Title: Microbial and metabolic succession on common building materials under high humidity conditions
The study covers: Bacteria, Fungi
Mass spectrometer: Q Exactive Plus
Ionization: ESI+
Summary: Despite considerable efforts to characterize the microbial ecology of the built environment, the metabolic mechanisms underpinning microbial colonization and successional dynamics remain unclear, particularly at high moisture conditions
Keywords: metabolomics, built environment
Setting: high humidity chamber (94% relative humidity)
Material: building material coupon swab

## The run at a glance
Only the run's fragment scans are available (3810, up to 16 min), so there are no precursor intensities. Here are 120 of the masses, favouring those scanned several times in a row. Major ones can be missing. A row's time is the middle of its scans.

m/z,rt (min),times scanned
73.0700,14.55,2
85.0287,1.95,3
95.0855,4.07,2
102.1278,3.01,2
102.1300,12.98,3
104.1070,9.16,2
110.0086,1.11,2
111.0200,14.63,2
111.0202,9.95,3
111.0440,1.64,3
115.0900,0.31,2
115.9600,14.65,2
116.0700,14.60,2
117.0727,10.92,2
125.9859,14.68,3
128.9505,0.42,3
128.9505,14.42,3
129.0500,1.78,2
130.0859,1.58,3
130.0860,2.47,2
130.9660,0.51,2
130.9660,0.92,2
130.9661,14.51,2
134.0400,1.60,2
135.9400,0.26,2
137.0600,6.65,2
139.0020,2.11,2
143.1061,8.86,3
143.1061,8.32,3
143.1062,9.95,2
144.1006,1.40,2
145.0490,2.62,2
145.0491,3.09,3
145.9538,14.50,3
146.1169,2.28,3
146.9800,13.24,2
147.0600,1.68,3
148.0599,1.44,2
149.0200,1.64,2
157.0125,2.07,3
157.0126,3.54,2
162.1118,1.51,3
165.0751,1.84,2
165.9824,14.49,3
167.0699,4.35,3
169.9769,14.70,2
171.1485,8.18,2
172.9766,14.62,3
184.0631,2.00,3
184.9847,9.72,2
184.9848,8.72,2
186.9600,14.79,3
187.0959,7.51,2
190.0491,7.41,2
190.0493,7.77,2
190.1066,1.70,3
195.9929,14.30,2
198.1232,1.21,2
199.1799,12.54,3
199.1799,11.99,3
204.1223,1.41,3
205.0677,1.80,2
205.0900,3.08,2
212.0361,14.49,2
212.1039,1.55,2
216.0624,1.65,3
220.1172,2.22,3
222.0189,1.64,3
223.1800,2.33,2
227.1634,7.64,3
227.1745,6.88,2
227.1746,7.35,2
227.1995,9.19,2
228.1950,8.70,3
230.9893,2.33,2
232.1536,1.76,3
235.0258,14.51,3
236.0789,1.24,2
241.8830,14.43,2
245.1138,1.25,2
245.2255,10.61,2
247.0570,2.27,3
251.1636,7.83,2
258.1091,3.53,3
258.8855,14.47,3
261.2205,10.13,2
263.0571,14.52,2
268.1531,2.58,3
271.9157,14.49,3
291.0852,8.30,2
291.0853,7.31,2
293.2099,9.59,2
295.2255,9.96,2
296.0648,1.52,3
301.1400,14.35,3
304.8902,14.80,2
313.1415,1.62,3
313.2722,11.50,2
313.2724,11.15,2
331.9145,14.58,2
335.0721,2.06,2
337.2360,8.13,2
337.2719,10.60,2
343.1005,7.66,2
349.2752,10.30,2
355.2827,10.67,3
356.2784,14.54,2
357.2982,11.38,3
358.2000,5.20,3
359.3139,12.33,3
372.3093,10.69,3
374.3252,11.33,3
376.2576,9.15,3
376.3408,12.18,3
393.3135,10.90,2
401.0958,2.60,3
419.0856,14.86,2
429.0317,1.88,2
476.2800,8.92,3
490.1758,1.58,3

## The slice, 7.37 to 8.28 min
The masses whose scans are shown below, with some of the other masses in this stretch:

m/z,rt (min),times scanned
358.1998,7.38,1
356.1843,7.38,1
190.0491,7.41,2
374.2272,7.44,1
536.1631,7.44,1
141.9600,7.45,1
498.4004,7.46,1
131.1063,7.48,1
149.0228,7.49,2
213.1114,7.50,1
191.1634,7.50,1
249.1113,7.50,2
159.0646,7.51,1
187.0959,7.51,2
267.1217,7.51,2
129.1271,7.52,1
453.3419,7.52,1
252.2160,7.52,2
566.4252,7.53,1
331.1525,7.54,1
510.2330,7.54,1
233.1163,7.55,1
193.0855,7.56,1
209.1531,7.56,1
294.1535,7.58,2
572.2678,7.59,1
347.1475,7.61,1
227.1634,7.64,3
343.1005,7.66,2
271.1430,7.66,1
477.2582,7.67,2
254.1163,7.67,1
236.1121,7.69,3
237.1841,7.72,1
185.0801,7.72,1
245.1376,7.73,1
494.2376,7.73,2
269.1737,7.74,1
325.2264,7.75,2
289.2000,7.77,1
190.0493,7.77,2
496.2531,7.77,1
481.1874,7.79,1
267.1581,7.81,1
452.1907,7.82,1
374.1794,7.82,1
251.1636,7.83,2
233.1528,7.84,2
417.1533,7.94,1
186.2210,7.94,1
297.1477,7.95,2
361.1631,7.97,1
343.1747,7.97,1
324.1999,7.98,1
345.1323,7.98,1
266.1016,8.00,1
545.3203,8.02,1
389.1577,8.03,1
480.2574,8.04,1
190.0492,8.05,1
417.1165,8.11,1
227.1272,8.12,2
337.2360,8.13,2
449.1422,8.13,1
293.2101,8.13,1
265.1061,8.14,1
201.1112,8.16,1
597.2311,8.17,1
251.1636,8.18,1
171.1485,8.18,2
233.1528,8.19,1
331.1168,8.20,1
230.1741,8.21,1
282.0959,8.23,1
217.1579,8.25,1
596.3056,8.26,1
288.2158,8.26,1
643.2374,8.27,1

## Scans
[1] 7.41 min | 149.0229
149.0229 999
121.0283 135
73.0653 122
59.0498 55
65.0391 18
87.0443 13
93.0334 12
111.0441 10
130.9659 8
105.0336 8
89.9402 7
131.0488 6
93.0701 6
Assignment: Ion formula C8H5O3+; adduct and structure open. May be an in-source fragment.

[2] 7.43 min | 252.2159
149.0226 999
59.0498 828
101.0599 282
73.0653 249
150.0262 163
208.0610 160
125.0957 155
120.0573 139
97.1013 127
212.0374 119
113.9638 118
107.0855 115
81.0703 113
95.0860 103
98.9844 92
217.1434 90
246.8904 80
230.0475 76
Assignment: Unknown.

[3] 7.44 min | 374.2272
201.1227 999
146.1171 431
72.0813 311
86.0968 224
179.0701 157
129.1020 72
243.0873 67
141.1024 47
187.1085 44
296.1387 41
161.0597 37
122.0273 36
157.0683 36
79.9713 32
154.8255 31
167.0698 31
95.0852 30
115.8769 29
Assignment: Ion C17H32N3O6+, likely [M+H]+ of C17H31N3O6; structure open. Likely class: Polypeptides.
Peak formulas, by exact mass:
  m/z 201.1227 C9H17N2O3+
  m/z 187.1085 C8H15N2O3+
  m/z 179.0701 C10H11O3+
  m/z 146.1171 C7H16NO2+
  m/z 141.1024 C7H13N2O+
  m/z 129.1020 C6H13N2O+
  m/z 86.0968 C5H12N+
  m/z 72.0813 C4H10N+

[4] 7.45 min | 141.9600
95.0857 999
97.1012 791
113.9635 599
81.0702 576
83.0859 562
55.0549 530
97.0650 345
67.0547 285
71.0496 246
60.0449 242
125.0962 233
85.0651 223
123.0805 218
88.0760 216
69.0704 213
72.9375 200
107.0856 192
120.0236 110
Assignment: No confident match or formula.

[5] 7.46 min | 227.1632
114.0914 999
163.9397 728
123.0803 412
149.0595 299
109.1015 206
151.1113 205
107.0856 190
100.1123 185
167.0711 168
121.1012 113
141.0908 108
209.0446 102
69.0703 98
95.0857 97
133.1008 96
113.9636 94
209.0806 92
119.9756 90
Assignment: Ion C13H23O3+, likely [M+H]+ of C13H22O3; structure open. Much of the strong signal is not assigned to this ion.

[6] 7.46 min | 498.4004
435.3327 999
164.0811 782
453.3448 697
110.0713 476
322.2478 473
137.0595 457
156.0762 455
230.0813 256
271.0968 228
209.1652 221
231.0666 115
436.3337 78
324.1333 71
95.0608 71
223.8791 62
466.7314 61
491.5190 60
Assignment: Candidate ion formulas, none certain: C26H52N5O4+, score 0.34. Losses from the precursor: C2H7N to 453.3448. By mass alone: 156.0762 C6H10N3O2+, 110.0713 C5H8N3+, 95.0608 C5H7N2+. Commonly read as 110.0713 (histidine immonium), though other structures fit.

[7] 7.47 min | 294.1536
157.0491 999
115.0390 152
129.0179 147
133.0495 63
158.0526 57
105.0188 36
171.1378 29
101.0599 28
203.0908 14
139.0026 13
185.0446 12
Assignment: [M+NH4]+ of C12H20O7, probably Triethyl citrate, CCOC(=O)CC(O)(CC(=O)OCC)C(=O)OCC. Likely class: Carboxylic acids and derivatives.
Peak formulas, by exact mass:
  m/z 157.0491 C7H9O4+
  m/z 133.0495 C5H9O4+
  m/z 129.0179 C5H5O4+
  m/z 115.0390 C5H7O3+
Possible structures for C12H20O7 [M+NH4]+ (probability):
  0.87 Triethyl citrate, CCOC(=O)CC(O)(CC(=O)OCC)C(=O)OCC
  0.13 none of these

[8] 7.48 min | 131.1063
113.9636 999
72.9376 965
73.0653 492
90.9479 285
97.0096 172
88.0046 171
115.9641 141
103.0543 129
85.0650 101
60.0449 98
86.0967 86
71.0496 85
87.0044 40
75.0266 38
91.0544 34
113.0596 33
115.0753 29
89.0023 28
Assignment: Ion C7H15O2+, likely [M+H]+ of C7H14O2; structure open. Much of the strong signal is not assigned to this ion.

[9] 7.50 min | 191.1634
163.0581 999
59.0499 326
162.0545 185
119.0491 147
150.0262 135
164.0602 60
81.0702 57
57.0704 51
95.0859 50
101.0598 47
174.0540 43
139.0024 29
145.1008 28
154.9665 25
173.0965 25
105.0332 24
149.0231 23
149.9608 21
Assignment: Ion formula probably C10H23O3+.

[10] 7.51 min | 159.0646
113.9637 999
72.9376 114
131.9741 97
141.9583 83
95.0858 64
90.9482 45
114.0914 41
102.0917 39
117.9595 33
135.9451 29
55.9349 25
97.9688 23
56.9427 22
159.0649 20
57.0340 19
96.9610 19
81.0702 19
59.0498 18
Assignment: Ion formula C7H11O4+; adduct and structure open. May be an in-source fragment. Much of the strong signal is not assigned to this ion.

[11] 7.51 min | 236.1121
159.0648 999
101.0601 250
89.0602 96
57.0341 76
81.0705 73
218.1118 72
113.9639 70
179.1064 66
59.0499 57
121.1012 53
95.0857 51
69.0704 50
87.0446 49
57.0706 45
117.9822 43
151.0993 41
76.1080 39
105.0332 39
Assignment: [M+NH4]+ of C9H14O6, probably triacetin, CC(=O)OCC(COC(C)=O)OC(C)=O. Likely class: Carboxylic acids and derivatives.
Peak formulas, by exact mass:
  m/z 159.0648 C7H11O4+ (loss of C2H7NO2)
  m/z 101.0601 C5H9O2+
  m/z 95.0857 C7H11+
  m/z 89.0602 C4H9O2+
  m/z 87.0446 C4H7O2+
  m/z 81.0705 C6H9+
  m/z 69.0704 C5H9+
  m/z 59.0499 C3H7O+
  m/z 57.0706 C4H9+
  m/z 57.0341 C3H5O+
Possible structures for C9H14O6 [M+NH4]+ (probability):
  0.72 triacetin, CC(=O)OCC(COC(C)=O)OC(C)=O
  0.06 1,1-diacetyloxypropan-2-yl acetate, CC(=O)OC(C)C(OC(C)=O)OC(C)=O
  0.22 none of these

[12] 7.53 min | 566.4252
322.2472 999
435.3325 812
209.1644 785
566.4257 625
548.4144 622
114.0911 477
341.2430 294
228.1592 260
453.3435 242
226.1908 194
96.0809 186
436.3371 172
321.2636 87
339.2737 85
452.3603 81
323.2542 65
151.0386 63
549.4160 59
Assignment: Tentatively O=C1CCCCCNC(=O)CCCCCNC(=O)CCCCCNC(=O)CCCCCNC(=O)CCCCCN1 (C30H55N5O5, [M+H]+).
Peak formulas, by exact mass:
  m/z 566.4257 precursor
  m/z 548.4144 C30H54N5O4+ (loss of H2O)
  m/z 453.3435 C24H45N4O4+
  m/z 435.3325 C24H43N4O3+
  m/z 341.2430 C18H33N2O4+
  m/z 339.2737 C18H35N4O2+
  m/z 323.2542 C15H35N2O5+
  m/z 322.2472 C18H32N3O2+
  m/z 228.1592 C12H22NO3+
  m/z 226.1908 C12H24N3O+
  m/z 209.1644 C12H21N2O+
  m/z 151.0386 C8H7O3+
  m/z 114.0911 C6H12NO+
  m/z 96.0809 C6H10N+
Possible structures for C30H55N5O5 [M+H]+ (probability):
  0.57 O=C1CCCCCNC(=O)CCCCCNC(=O)CCCCCNC(=O)CCCCCNC(=O)CCCCCN1
  0.43 none of these

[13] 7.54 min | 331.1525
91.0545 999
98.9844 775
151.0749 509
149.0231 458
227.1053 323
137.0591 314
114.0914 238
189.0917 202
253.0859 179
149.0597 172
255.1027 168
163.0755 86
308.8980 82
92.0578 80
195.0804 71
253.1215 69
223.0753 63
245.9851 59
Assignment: Ion C19H23O5+, likely [M+H]+ of C19H22O5; structure open.
Peak formulas, by exact mass:
  m/z 253.1215 C17H17O2+ (loss of C2H6O3)
  m/z 253.0859 C16H13O3+
  m/z 195.0804 C14H11O+
  m/z 189.0917 C12H13O2+
  m/z 163.0755 C10H11O2+
  m/z 151.0749 C9H11O2+
  m/z 149.0597 C9H9O2+
  m/z 149.0231 C8H5O3+
  m/z 137.0591 C8H9O2+
  m/z 91.0545 C7H7+

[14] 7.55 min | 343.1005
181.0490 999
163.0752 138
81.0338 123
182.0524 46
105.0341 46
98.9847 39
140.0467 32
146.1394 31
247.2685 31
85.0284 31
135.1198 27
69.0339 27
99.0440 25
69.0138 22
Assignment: Tentatively COc1cc(C(=O)OCC2OC(O)C(O)C(O)C2O)cc(OC)c1O or a related isomer (C15H20O10, [M+H-H2O]+). Likely class: Tannins.
Peak formulas, by exact mass:
  m/z 181.0490 C9H9O4+
  m/z 163.0752 C10H11O2+
  m/z 105.0341 C7H5O+
  m/z 81.0338 C5H5O+

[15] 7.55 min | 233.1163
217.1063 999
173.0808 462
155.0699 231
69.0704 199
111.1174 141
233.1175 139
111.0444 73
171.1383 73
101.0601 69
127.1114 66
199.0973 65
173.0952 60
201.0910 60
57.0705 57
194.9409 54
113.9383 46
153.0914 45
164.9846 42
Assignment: Ion formula C14H17O3+; adduct and structure open. This scan alone may not settle the call. Much of the strong signal is not assigned to this ion.

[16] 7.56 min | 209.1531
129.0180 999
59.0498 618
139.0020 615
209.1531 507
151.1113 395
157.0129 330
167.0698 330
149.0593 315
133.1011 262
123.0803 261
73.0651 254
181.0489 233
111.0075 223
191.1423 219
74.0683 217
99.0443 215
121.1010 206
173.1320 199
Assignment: Ion formula C13H21O2+; adduct and structure open. This scan alone may not settle the call.

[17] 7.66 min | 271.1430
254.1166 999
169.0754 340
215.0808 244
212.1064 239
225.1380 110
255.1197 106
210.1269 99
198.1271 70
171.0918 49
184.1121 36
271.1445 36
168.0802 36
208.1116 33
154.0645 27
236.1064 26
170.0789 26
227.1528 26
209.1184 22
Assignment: Ion C16H19N2O2+, likely [M+H]+ of C16H18N2O2; structure open.
Peak formulas, by exact mass:
  m/z 271.1445 precursor
  m/z 254.1166 C16H16NO2+ (loss of NH3)
  m/z 225.1380 C15H17N2+ (loss of CH2O2)
  m/z 215.0808 C12H11N2O2+ (loss of C4H8)
  m/z 212.1064 C14H14NO+ (loss of C2H5NO)
  m/z 210.1269 C15H16N+ (loss of CH3NO2)
  m/z 198.1271 C14H16N+ (loss of C2H3NO2)
  m/z 171.0918 C11H11N2+
  m/z 169.0754 C11H9N2+
Possible structures for C16H18N2O2 [M+H]+ (probability):
  0.24 clavicipitic acid, CC(C)=CC1NC(C(=O)O)Cc2c[nH]c3cccc1c23
  0.05 CC1=CCc2cccc3[nH]cc(c23)CC(C(=O)O)NC1
  0.05 CC(C)=CCc1cccc2c(CC(=N)C(=O)O)c[nH]c12 (in silico)
  0.04 C=C(C)C=Cc1cccc2[nH]cc(CC(N)C(=O)O)c12
  0.62 none of these

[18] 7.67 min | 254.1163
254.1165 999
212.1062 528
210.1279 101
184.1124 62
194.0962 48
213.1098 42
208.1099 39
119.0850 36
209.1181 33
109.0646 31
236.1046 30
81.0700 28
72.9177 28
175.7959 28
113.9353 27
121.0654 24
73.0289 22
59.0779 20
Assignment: Elutes with scan 17, and together they fit one molecule, C16H18N2O2, as [M+H]+ there and [M+H-NH3]+ here. The ion is then C16H16NO2+.
Peak formulas, by exact mass:
  m/z 254.1165 precursor
  m/z 212.1062 C14H14NO+ (loss of C2H2O)
  m/z 210.1279 C15H16N+ (loss of CO2)
  m/z 194.0962 C14H12N+ (loss of C2H4O2)
  m/z 184.1124 C13H14N+ (loss of C3H2O2)
  m/z 121.0654 C8H9O+
  m/z 119.0850 C9H11+
  m/z 109.0646 C7H9O+
  m/z 81.0700 C6H9+
  m/z 73.0289 C3H5O2+

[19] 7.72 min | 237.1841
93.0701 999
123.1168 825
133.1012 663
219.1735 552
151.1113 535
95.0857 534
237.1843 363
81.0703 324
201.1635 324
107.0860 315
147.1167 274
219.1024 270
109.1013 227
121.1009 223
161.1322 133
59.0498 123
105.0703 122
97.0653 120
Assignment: Ion C15H25O2+, likely [M+H]+ of C15H24O2; structure open.
Peak formulas, by exact mass:
  m/z 237.1843 precursor
  m/z 219.1735 C15H23O+ (loss of H2O)
  m/z 201.1635 C15H21+ (loss of 2 H2O)
  m/z 161.1322 C12H17+ (loss of C3H8O2)
  m/z 151.1113 C10H15O+ (loss of C5H10O)
  m/z 147.1167 C11H15+ (loss of C4H10O2)
  m/z 133.1012 C10H13+
  m/z 123.1168 C9H15+
  m/z 121.1009 C9H13+
  m/z 109.1013 C8H13+
  m/z 107.0860 C8H11+
  m/z 105.0703 C8H9+
  m/z 97.0653 C6H9O+
  m/z 95.0857 C7H11+
  m/z 93.0701 C7H9+
  m/z 81.0703 C6H9+
  m/z 59.0498 C3H7O+
Possible structures for C15H24O2 [M+H]+ (probability):
  0.18 CC(C)=CCCC(C)C12C=CC(C)(CC1)OO2
  0.82 none of these

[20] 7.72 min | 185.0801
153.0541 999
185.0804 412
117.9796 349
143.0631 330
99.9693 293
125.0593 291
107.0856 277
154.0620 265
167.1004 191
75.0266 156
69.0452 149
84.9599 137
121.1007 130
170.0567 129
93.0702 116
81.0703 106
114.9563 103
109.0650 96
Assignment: Ion C9H13O4+, likely [M+H]+ of C9H12O4; structure open.
Peak formulas, by exact mass:
  m/z 185.0804 precursor
  m/z 170.0567 C8H10O4+•
  m/z 154.0620 C8H10O3+•
  m/z 153.0541 C8H9O3+ (loss of CH4O)
  m/z 125.0593 C7H9O2+ (loss of C2H4O2)
  m/z 109.0650 C7H9O+ (loss of C2H4O3)
  m/z 107.0856 C8H11+ (loss of CH2O4)
  m/z 93.0702 C7H9+ (loss of C2H4O4)
  m/z 81.0703 C6H9+
Possible structures for C9H12O4 [M+H]+ (probability):
  0.10 3,4,5-Trimethoxyphenol, COc1cc(O)cc(OC)c1OC
  0.06 2,4,6-Trimethoxyphenol, COc1cc(OC)c(O)c(OC)c1
  0.03 ubiquinol-0, COc1c(O)cc(C)c(O)c1OC
  0.81 none of these

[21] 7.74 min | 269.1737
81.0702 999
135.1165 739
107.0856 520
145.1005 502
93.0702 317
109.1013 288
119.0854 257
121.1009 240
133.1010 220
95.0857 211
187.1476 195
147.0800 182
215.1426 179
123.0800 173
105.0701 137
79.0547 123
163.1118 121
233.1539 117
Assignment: Ion C15H25O4+, likely [M+H]+ of C15H24O4; structure open.
Peak formulas, by exact mass:
  m/z 233.1539 C15H21O2+ (loss of 2 H2O)
  m/z 215.1426 C15H19O+ (loss of 3 H2O)
  m/z 187.1476 C14H19+
  m/z 163.1118 C11H15O+
  m/z 147.0800 C10H11O+
  m/z 145.1005 C11H13+
  m/z 135.1165 C10H15+
  m/z 133.1010 C10H13+
  m/z 123.0800 C8H11O+
  m/z 121.1009 C9H13+
  m/z 119.0854 C9H11+
  m/z 109.1013 C8H13+
  m/z 107.0856 C8H11+
  m/z 105.0701 C8H9+
  m/z 95.0857 C7H11+
  m/z 93.0702 C7H9+
  m/z 81.0702 C6H9+
  m/z 79.0547 C6H7+

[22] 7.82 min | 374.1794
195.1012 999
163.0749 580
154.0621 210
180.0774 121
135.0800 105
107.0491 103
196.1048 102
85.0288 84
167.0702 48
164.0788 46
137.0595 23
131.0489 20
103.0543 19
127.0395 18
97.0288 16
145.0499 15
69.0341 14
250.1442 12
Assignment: Ion C17H28NO8+, likely [M+NH4]+ of C17H24O8; structure open. Likely class: Organooxygen compounds.
Peak formulas, by exact mass:
  m/z 195.1012 C11H15O3+
  m/z 180.0774 C10H12O3+•
  m/z 167.0702 C9H11O3+
  m/z 163.0749 C10H11O2+
  m/z 154.0621 C8H10O3+•
  m/z 135.0800 C9H11O+
  m/z 107.0491 C7H7O+
  m/z 85.0288 C4H5O2+

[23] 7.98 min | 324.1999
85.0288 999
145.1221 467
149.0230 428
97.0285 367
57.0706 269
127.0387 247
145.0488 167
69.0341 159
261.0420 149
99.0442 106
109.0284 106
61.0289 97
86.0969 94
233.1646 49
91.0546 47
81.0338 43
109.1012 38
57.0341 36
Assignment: Ion C14H30NO7+, likely [M+NH4]+ of C14H26O7; structure open.
Peak formulas, by exact mass:
  m/z 149.0230 C8H5O3+
  m/z 145.1221 C8H17O2+
  m/z 145.0488 C6H9O4+
  m/z 127.0387 C6H7O3+
  m/z 109.0284 C6H5O2+
  m/z 99.0442 C5H7O2+
  m/z 97.0285 C5H5O2+
  m/z 91.0546 C7H7+
  m/z 85.0288 C4H5O2+
  m/z 81.0338 C5H5O+
  m/z 69.0341 C4H5O+
  m/z 61.0289 C2H5O2+
  m/z 57.0706 C4H9+

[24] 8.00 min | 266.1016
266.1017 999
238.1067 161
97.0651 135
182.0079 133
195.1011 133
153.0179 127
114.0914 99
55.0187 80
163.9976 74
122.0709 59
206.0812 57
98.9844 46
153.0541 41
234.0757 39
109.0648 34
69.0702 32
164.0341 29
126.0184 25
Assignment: Ion formula C13H16NO5+; adduct and structure open.
Peak formulas, by exact mass:
  m/z 266.1017 precursor
  m/z 238.1067 C12H16NO4+ (loss of CO)
  m/z 234.0757 C12H12NO4+ (loss of CH4O)
  m/z 206.0812 C11H12NO3+ (loss of C2H4O2)
  m/z 195.1011 C11H15O3+ (loss of C2HNO2)
  m/z 182.0079 C7H4NO5+ (loss of C6H12)
  m/z 164.0341 C8H6NO3+
  m/z 153.0541 C8H9O3+
  m/z 153.0179 C7H5O4+
  m/z 126.0184 C5H4NO3+
  m/z 114.0914 C6H12NO+
  m/z 109.0648 C7H9O+
  m/z 97.0651 C6H9O+
  m/z 69.0702 C5H9+
  m/z 55.0187 C3H3O+

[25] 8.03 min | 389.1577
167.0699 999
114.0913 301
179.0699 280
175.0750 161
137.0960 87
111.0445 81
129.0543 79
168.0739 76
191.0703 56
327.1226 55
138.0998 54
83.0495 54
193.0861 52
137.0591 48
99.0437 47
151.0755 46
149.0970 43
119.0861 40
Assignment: Ion C21H25O7+, likely [M+H]+ of C21H24O7; structure open.
Peak formulas, by exact mass:
  m/z 327.1226 C19H19O5+ (loss of C2H6O2)
  m/z 193.0861 C11H13O3+
  m/z 191.0703 C11H11O3+
  m/z 179.0699 C10H11O3+
  m/z 175.0750 C11H11O2+
  m/z 167.0699 C9H11O3+
  m/z 151.0755 C9H11O2+
  m/z 137.0960 C9H13O+
  m/z 137.0591 C8H9O2+
  m/z 129.0543 C6H9O3+
  m/z 111.0445 C6H7O2+
  m/z 99.0437 C5H7O2+
  m/z 83.0495 C5H7O+
Possible structures for C21H24O7 [M+H]+ (probability):
  0.13 Simulanol, COc1cc(C2Oc3c(OC)cc(C=CCO)cc3C2CO)cc(OC)c1O
  0.08 Medioresil, COc1cc(C2OCC3C(c4cc(OC)c(O)c(OC)c4)OCC23)ccc1O
  0.79 none of these

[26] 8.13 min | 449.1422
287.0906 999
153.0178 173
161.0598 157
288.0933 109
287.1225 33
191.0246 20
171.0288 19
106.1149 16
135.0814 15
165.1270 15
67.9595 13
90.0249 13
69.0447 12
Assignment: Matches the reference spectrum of Isosakuranin. Formula C22H24O10, ion [M+H]+, structure COc1ccc(C2CC(=O)c3c(O)cc(OC4OC(CO)C(O)C(O)C4O)cc3O2)cc1. Stereochemistry is not determined. Class: Phenylpropanoids and polyketides / Flavonoids.
Peak formulas, by exact mass:
  m/z 287.0906 C16H15O5+
  m/z 171.0288 C7H7O5+
  m/z 161.0598 C10H9O2+
  m/z 153.0178 C7H5O4+

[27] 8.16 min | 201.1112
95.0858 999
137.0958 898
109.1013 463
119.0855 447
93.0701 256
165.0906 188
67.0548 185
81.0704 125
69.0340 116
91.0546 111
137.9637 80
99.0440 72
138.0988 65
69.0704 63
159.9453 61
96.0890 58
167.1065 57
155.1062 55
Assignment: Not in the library, but it fragments like Azelaic acid (O=C(O)CCCCCCCC(=O)O) offset by +12.0000 = +C. Ion C10H17O4+, neutral C10H16O4. The link is tentative.
Peak formulas, by exact mass:
  m/z 165.0906 C10H13O2+ (loss of 2 H2O)
  m/z 155.1062 C9H15O2+ (loss of CH2O2)
  m/z 137.0958 C9H13O+ (loss of CH2O2 + H2O)
  m/z 119.0855 C9H11+
  m/z 109.1013 C8H13+ (loss of C2H4O4)
  m/z 99.0440 C5H7O2+
  m/z 95.0858 C7H11+
  m/z 93.0701 C7H9+
  m/z 91.0546 C7H7+
  m/z 81.0704 C6H9+
  m/z 69.0704 C5H9+
  m/z 69.0340 C4H5O+
  m/z 67.0548 C5H7+

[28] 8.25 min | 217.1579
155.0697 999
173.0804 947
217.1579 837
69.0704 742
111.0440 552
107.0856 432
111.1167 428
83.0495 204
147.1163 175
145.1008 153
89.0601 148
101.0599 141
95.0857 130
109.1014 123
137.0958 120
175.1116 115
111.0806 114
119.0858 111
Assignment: Ion formula probably C15H21O+.
Peak formulas, by exact mass:
  m/z 217.1579 precursor
  m/z 175.1116 C12H15O+ (loss of C3H6)
  m/z 147.1163 C11H15+ (loss of C4H6O)
  m/z 145.1008 C11H13+ (loss of C4H8O)
  m/z 137.0958 C9H13O+ (loss of C6H8)
  m/z 119.0858 C9H11+ (loss of C6H10O)
  m/z 111.1167 C8H15+
  m/z 111.0806 C7H11O+
  m/z 109.1014 C8H13+
  m/z 107.0856 C8H11+
  m/z 95.0857 C7H11+
  m/z 83.0495 C5H7O+
  m/z 69.0704 C5H9+

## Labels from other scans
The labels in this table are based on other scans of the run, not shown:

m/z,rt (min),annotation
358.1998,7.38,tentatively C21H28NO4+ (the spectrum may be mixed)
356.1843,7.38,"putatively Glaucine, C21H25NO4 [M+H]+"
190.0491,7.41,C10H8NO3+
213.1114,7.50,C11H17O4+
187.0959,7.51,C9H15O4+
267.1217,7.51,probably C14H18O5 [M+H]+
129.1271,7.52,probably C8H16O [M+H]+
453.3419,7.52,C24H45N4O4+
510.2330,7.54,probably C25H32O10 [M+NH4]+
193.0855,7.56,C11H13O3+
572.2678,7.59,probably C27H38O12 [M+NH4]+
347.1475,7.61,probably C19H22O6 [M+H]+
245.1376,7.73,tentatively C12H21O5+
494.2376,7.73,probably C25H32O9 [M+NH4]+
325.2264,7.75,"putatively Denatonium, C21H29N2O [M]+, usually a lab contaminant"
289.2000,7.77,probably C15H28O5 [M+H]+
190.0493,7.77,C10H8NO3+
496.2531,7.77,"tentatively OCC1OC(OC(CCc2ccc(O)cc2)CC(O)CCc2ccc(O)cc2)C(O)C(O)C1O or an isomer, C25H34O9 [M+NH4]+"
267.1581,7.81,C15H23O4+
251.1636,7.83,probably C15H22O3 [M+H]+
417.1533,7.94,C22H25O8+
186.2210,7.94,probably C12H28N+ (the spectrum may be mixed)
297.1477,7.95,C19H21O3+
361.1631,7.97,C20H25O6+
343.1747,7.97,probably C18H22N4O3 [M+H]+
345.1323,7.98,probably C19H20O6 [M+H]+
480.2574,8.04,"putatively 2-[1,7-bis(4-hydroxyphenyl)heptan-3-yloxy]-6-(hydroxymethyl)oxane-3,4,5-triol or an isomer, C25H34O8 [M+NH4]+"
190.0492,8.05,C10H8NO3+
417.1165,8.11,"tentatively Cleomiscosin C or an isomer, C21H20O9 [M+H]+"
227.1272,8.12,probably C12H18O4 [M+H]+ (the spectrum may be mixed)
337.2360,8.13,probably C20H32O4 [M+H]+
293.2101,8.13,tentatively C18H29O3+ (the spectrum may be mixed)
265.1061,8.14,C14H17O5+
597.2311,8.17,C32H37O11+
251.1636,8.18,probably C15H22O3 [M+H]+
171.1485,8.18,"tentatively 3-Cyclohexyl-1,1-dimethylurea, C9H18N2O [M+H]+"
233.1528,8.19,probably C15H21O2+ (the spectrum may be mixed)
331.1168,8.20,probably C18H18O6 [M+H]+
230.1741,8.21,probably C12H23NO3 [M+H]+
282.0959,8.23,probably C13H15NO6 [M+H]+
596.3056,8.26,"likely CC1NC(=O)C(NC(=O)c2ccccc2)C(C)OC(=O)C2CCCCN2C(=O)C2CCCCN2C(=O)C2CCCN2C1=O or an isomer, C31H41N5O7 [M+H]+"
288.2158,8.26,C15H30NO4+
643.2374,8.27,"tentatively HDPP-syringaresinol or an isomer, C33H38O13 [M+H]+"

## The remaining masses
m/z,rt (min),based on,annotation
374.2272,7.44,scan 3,probably C17H31N3O6 [M+H]+
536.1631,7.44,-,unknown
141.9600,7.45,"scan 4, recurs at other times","unknown (perhaps background, or a peak's tail)"
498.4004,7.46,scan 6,unknown
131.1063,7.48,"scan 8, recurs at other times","probably C7H14O2 [M+H]+ (the spectrum may be mixed) (perhaps background, or a peak's tail)"
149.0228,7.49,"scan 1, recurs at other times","probably C8H5O3+ (perhaps background, or a peak's tail)"
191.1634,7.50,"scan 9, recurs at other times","tentatively C10H23O3+ (perhaps background, or a peak's tail)"
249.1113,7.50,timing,probably [M+H-H2O]+ of the molecule that gives 267.1217 (C14H18O5)
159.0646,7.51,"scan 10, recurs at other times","probably C7H11O4+ (the spectrum may be mixed) (perhaps background, or a peak's tail)"
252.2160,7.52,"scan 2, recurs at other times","unknown (perhaps background, or a peak's tail)"
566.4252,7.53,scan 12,"tentatively O=C1CCCCCNC(=O)CCCCCNC(=O)CCCCCNC(=O)CCCCCNC(=O)CCCCCN1, C30H55N5O5 [M+H]+, usually a lab contaminant"
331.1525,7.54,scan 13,probably C19H22O5 [M+H]+
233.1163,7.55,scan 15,probably C14H17O3+ (the spectrum may be mixed)
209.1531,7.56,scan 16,probably C13H21O2+
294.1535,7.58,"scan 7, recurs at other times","likely Triethyl citrate, C12H20O7 [M+NH4]+, usually a lab contaminant (perhaps background, or a peak's tail)"
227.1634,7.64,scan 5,probably C13H22O3 [M+H]+ (the spectrum may be mixed)
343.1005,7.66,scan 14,"tentatively COc1cc(C(=O)OCC2OC(O)C(O)C(O)C2O)cc(OC)c1O or an isomer, C15H20O10 [M+H-H2O]+"
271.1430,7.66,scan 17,probably C16H18N2O2 [M+H]+
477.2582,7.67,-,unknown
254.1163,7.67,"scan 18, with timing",probably [M+H-NH3]+ of the molecule that gives 271.1430 (C16H18N2O2)
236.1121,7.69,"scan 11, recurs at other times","likely triacetin, C9H14O6 [M+NH4]+ (perhaps background, or a peak's tail)"
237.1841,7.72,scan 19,probably C15H24O2 [M+H]+
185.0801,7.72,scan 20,probably C9H12O4 [M+H]+
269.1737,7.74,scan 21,probably C15H24O4 [M+H]+
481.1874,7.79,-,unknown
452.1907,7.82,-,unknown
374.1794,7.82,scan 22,probably C17H24O8 [M+NH4]+
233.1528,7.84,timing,probably [M+H-H2O]+ of the molecule that gives 251.1636 (C15H22O3)
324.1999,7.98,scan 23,probably C14H26O7 [M+NH4]+
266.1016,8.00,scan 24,C13H16NO5+
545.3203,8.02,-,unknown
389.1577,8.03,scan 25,probably C21H24O7 [M+H]+
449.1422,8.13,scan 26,"putatively Isosakuranin or an isomer, C22H24O10 [M+H]+"
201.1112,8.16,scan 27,C10H17O4+
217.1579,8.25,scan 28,tentatively C15H21O+

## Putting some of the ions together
- At 7.51 min, 2 masses probably come from one molecule, C14H18O5: 267.1217 [M+H]+ and 249.1113 [M+H-H2O]+.
- At 7.66 min, 2 masses probably come from one molecule, C16H18N2O2: 271.1430 [M+H]+ and 254.1163 [M+H-NH3]+.
- At 7.83 min, 2 masses probably come from one molecule, C15H22O3: 251.1636 [M+H]+ and 233.1528 [M+H-H2O]+.